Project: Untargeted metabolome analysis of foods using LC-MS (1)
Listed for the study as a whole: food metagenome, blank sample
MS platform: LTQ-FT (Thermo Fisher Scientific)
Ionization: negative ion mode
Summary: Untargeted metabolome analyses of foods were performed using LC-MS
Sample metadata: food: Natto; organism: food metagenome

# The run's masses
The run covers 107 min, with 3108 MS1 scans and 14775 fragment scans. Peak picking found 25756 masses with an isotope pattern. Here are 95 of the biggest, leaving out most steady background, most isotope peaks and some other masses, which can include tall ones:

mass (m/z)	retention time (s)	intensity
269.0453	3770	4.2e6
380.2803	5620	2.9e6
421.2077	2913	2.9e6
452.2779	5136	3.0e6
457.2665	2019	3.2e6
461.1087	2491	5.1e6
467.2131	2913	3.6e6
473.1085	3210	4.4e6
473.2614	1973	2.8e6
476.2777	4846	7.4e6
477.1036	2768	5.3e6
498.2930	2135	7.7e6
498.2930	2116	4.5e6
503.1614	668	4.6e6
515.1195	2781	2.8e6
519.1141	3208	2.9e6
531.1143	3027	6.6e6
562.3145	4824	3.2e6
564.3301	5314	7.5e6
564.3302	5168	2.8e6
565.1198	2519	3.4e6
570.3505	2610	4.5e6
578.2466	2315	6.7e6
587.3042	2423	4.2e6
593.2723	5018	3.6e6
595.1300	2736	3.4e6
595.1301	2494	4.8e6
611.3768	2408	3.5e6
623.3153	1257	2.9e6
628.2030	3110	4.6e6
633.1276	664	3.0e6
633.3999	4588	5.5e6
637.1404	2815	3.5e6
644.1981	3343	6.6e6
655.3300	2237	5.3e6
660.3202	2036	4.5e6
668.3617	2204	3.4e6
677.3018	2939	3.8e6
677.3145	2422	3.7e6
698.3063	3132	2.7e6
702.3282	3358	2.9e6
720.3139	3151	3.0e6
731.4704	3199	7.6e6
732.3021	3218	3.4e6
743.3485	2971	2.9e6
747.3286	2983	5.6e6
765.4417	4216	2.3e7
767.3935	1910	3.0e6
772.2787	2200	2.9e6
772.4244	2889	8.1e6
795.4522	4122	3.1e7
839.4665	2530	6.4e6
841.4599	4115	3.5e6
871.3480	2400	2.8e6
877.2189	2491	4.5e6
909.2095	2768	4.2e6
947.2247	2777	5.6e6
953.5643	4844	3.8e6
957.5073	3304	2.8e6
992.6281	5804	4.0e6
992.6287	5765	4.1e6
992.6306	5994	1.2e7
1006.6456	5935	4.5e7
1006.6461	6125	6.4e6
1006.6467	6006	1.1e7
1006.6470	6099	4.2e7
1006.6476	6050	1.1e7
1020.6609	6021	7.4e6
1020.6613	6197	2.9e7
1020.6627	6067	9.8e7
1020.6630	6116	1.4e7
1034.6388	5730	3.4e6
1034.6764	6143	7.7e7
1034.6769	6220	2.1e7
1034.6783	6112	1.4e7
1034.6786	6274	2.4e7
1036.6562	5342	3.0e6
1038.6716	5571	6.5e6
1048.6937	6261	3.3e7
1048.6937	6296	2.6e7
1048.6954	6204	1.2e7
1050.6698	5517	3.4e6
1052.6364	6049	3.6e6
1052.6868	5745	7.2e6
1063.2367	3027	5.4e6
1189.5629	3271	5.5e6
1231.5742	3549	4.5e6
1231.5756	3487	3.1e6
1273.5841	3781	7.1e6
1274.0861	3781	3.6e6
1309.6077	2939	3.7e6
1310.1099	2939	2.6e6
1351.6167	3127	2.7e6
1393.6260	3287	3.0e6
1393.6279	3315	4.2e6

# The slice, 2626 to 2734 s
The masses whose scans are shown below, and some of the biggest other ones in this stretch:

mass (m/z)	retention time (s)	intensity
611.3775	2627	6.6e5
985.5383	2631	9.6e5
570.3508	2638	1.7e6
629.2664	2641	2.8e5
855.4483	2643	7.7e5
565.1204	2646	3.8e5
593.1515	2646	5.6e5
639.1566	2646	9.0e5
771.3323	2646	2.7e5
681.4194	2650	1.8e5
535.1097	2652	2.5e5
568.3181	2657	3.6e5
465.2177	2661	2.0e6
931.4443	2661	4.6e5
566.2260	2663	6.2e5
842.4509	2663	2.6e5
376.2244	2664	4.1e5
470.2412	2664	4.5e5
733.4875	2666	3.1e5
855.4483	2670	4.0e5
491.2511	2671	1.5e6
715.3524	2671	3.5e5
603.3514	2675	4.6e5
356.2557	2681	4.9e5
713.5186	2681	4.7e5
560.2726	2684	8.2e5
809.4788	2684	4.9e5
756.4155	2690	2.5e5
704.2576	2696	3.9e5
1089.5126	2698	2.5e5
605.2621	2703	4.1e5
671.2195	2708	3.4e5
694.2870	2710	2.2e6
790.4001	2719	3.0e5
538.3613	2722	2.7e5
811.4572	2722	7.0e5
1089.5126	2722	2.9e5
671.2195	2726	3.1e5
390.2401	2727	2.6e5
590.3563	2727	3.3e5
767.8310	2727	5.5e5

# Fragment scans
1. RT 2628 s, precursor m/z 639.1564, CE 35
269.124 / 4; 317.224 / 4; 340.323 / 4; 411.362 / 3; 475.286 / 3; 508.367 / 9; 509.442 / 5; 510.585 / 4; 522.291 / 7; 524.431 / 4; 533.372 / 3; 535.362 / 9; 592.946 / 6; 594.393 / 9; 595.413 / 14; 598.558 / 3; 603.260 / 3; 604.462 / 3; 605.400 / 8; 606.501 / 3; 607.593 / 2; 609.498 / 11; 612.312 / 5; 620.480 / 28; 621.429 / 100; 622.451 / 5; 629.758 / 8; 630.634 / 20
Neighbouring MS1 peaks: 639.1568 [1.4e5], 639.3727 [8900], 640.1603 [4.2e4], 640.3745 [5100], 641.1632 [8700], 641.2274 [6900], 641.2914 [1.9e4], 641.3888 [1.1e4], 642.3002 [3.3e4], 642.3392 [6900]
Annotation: Tentative composition C28H31O17-. Some main peaks are unassigned, so the spectrum may be mixed.

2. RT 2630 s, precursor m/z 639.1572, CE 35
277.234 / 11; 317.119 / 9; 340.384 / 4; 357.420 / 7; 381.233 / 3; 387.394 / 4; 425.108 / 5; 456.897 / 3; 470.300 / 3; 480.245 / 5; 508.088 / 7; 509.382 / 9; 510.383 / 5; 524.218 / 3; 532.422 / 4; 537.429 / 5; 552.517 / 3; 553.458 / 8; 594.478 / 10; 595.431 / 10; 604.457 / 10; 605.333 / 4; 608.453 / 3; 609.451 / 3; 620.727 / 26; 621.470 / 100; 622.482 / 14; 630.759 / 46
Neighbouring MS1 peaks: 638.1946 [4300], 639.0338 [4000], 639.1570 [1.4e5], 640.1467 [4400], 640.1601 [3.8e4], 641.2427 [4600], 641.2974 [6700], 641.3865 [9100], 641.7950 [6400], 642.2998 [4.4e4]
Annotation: Tentative composition C28H31O17-. Some main peaks are unassigned, so the spectrum may be mixed.

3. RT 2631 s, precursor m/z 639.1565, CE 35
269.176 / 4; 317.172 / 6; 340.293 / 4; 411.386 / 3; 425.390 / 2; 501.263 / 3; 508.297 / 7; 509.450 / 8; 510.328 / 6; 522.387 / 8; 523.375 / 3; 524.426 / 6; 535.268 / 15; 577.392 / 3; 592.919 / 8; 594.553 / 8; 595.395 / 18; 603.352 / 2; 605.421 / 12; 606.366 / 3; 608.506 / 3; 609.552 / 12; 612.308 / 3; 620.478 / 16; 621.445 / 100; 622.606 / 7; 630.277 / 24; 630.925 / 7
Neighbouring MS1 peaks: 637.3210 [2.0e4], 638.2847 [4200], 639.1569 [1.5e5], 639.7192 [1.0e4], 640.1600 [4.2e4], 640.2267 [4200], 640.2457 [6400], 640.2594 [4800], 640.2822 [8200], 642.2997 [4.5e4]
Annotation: Tentative composition C28H31O17-. Some main peaks are unassigned, so the spectrum may be mixed.

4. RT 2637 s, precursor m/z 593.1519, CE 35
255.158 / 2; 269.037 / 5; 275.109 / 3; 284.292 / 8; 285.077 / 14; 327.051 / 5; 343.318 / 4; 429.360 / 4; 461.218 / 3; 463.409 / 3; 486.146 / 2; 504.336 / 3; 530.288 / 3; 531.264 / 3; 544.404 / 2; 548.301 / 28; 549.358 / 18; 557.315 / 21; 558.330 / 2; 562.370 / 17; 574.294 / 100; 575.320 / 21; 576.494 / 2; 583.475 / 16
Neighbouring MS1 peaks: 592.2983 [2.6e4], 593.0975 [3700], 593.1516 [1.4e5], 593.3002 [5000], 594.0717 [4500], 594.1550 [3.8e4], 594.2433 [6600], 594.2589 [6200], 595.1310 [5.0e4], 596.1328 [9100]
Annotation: Tentative composition C27H29O15-. Some main peaks are unassigned, so the spectrum may be mixed.

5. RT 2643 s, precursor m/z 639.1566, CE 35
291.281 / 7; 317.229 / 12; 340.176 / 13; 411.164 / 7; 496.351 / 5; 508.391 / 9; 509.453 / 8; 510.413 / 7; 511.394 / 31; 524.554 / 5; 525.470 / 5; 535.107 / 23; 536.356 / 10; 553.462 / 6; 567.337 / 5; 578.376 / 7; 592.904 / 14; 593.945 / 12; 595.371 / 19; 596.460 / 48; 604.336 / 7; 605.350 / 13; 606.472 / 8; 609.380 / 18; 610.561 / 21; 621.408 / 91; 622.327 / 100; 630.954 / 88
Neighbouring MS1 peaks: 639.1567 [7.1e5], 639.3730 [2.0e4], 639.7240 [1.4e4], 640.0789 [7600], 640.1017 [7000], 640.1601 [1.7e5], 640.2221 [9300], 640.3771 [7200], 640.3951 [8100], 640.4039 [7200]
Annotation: Tentative composition C28H31O17-. Some main peaks are unassigned, so the spectrum may be mixed.

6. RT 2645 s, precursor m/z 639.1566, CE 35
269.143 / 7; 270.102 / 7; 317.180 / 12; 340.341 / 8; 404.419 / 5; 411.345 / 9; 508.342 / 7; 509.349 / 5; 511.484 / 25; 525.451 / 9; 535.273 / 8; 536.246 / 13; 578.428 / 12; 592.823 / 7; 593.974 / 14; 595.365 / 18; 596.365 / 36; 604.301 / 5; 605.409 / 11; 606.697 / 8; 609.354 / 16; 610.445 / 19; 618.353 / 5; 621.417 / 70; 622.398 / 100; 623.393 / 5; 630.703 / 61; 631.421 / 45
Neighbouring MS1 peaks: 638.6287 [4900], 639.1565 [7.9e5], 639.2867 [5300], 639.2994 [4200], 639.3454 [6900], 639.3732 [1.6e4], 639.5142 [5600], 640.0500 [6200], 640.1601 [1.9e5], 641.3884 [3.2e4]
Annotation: Tentative composition C28H31O17-. Some main peaks are unassigned, so the spectrum may be mixed.

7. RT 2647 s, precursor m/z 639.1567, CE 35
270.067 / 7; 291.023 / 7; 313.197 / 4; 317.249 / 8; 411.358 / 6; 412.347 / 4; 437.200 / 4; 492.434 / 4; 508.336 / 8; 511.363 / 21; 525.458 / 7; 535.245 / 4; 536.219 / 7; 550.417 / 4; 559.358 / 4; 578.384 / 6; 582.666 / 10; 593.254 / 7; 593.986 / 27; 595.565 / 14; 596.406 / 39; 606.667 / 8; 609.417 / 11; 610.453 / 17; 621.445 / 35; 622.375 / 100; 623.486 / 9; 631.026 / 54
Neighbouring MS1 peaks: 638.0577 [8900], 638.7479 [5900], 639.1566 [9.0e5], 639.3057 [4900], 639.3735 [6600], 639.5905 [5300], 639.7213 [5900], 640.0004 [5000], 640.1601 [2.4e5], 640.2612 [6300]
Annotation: Tentative composition C28H31O17-. Some main peaks are unassigned, so the spectrum may be mixed.

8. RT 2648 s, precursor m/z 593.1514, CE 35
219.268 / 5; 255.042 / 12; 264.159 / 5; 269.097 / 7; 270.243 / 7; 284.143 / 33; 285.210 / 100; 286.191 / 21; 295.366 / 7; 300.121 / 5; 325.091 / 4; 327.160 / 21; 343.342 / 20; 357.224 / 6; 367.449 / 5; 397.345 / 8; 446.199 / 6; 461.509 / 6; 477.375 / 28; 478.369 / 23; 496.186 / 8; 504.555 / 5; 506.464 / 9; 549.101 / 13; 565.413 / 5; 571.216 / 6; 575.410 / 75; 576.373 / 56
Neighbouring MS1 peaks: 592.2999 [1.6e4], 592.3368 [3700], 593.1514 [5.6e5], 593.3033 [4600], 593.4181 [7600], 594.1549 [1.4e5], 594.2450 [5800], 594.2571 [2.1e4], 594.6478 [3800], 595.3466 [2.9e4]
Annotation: Tentative composition C27H29O15-. This ion alone may not settle the call. Some main peaks are unassigned, so the spectrum may be mixed.

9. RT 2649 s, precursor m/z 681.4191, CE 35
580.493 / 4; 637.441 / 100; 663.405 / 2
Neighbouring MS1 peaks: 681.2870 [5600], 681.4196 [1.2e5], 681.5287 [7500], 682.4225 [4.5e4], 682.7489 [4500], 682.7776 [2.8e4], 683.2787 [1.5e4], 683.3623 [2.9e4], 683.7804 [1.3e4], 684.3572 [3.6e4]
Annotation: Tentative composition C37H61O11-. This scan alone may not settle the call. Some main peaks are unassigned, so the spectrum may be mixed.

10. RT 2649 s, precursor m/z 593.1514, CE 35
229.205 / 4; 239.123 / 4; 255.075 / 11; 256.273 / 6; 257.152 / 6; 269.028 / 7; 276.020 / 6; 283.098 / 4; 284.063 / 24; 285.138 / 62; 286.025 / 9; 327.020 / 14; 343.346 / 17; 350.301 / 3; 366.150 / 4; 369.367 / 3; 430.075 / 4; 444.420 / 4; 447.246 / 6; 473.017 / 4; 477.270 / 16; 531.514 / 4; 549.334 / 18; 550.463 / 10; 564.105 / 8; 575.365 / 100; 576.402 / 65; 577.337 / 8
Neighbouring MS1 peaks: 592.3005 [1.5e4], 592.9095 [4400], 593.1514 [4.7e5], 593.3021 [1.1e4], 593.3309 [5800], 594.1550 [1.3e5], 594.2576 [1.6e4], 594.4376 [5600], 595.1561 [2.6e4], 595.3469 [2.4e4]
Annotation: Tentative composition C27H29O15-. This ion alone may not settle the call. Some main peaks are unassigned, so the spectrum may be mixed.

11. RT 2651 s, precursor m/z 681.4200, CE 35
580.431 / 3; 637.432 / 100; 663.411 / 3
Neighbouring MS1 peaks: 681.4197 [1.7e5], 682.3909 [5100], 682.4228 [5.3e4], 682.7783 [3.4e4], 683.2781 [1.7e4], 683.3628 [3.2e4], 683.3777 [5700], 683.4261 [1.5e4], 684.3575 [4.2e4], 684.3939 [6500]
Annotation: Tentative composition C37H61O11-. Confidence 0.72.
Peaks: 637.432 = C36H61O9- (loss of CO2)

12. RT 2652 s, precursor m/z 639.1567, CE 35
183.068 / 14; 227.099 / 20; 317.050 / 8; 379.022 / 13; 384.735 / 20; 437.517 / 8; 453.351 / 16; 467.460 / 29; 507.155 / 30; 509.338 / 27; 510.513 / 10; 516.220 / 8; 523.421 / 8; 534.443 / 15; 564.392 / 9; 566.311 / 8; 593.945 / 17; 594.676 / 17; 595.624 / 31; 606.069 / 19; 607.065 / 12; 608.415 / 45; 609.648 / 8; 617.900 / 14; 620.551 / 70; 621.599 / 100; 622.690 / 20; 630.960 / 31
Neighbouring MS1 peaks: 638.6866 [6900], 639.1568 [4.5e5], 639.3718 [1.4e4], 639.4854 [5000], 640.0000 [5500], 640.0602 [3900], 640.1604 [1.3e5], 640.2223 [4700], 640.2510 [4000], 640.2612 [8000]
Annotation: Tentative composition C28H31O17-. Some main peaks are unassigned, so the spectrum may be mixed.

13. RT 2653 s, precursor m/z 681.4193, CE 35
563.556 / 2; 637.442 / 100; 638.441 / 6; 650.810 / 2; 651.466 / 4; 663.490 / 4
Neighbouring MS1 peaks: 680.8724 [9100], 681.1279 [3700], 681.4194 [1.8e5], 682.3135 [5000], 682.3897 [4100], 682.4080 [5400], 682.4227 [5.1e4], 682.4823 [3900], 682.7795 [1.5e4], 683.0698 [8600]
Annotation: Tentative composition C37H61O11-. This scan alone may not settle the call. Some main peaks are unassigned, so the spectrum may be mixed.

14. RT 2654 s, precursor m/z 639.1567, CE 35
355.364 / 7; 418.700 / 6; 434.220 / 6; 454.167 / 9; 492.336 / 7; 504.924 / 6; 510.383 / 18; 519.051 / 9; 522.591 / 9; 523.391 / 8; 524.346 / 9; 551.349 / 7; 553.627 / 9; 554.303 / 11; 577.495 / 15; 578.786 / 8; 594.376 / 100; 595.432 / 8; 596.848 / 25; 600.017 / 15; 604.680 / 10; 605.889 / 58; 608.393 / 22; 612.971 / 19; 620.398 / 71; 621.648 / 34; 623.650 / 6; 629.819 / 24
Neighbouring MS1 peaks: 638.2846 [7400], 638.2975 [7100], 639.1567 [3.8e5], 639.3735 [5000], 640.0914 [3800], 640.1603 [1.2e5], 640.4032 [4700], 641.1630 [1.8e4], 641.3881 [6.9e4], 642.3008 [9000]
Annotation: Tentative composition C28H31O17-. Some main peaks are unassigned, so the spectrum may be mixed.

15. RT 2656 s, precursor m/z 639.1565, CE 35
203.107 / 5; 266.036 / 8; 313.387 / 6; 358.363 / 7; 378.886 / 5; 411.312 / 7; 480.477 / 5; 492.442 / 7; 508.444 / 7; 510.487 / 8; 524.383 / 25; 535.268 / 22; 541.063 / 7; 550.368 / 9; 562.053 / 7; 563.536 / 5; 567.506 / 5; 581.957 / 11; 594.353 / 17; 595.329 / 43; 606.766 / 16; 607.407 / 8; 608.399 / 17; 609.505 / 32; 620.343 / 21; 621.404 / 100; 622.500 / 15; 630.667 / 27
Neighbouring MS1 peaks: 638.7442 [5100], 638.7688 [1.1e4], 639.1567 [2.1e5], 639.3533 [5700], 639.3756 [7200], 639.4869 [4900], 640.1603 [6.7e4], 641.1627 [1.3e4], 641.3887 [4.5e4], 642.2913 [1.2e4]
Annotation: Tentative composition C28H31O17-. This scan alone may not settle the call. Some main peaks are unassigned, so the spectrum may be mixed.

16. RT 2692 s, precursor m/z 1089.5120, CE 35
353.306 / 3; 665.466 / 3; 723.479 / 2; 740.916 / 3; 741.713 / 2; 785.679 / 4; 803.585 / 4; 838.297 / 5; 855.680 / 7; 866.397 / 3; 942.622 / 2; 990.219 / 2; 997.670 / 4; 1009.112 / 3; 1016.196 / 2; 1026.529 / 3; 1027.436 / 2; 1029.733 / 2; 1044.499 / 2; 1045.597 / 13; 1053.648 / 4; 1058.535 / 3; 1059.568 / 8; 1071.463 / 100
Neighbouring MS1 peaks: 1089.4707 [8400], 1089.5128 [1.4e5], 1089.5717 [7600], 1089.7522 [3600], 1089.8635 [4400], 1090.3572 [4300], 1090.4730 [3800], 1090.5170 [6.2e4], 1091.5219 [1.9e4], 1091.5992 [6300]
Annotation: Tentative composition C52H81O24-. Some main peaks are unassigned, so the spectrum may be mixed.

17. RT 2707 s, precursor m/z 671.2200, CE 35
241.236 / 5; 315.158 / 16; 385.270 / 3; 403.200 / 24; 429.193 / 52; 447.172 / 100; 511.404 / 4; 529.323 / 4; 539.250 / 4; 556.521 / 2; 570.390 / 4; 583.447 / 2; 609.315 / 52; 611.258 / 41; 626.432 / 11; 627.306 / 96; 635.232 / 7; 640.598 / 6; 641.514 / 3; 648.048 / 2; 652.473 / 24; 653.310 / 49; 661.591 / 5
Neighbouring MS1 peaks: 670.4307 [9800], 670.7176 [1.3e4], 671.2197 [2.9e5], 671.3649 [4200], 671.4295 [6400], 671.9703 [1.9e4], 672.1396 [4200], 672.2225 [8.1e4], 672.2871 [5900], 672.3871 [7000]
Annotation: Tentative composition C30H39O17-. Some main peaks are unassigned, so the spectrum may be mixed.

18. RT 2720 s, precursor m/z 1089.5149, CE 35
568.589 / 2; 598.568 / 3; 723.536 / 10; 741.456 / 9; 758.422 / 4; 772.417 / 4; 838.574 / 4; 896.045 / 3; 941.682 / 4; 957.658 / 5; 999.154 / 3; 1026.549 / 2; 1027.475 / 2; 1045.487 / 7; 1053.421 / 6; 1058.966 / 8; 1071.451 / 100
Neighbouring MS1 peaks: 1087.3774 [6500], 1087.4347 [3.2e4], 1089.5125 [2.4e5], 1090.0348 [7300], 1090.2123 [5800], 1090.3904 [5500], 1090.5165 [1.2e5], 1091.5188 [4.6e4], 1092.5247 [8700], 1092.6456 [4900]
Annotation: Tentative composition C52H81O24-. Some main peaks are unassigned, so the spectrum may be mixed.

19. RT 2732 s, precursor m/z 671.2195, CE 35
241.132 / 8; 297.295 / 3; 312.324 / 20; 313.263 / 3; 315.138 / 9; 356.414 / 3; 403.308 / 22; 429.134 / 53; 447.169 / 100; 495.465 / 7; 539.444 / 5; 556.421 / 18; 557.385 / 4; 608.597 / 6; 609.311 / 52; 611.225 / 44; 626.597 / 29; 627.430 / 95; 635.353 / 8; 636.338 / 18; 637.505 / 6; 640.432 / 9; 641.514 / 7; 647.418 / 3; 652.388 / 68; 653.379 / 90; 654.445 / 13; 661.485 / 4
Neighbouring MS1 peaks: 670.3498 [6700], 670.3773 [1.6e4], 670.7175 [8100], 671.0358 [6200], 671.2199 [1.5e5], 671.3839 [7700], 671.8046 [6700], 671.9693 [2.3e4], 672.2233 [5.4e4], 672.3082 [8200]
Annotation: Tentative composition C30H39O17-. Some main peaks are unassigned, so the spectrum may be mixed.

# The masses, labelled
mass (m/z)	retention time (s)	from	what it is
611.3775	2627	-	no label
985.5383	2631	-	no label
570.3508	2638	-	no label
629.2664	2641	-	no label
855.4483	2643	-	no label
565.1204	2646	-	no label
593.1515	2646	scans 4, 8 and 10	tentatively C27H29O15- (the spectrum may be mixed)
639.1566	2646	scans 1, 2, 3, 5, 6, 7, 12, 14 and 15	tentatively C28H31O17- (the spectrum may be mixed)
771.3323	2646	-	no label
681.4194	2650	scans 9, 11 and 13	tentatively C37H61O11- (the spectrum may be mixed)
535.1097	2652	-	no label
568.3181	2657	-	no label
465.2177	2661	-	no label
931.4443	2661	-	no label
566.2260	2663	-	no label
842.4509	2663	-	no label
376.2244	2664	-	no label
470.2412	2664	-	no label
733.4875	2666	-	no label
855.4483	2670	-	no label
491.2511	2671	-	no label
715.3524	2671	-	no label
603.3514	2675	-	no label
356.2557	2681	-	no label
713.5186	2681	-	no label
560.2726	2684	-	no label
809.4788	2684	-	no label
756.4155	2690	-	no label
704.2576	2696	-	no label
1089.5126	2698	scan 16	tentatively C52H81O24- (the spectrum may be mixed)
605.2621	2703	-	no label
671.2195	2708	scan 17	tentatively C30H39O17- (the spectrum may be mixed)
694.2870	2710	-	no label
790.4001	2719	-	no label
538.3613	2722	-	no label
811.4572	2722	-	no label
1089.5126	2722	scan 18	tentatively C52H81O24- (the spectrum may be mixed)
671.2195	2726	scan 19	tentatively C30H39O17- (the spectrum may be mixed)
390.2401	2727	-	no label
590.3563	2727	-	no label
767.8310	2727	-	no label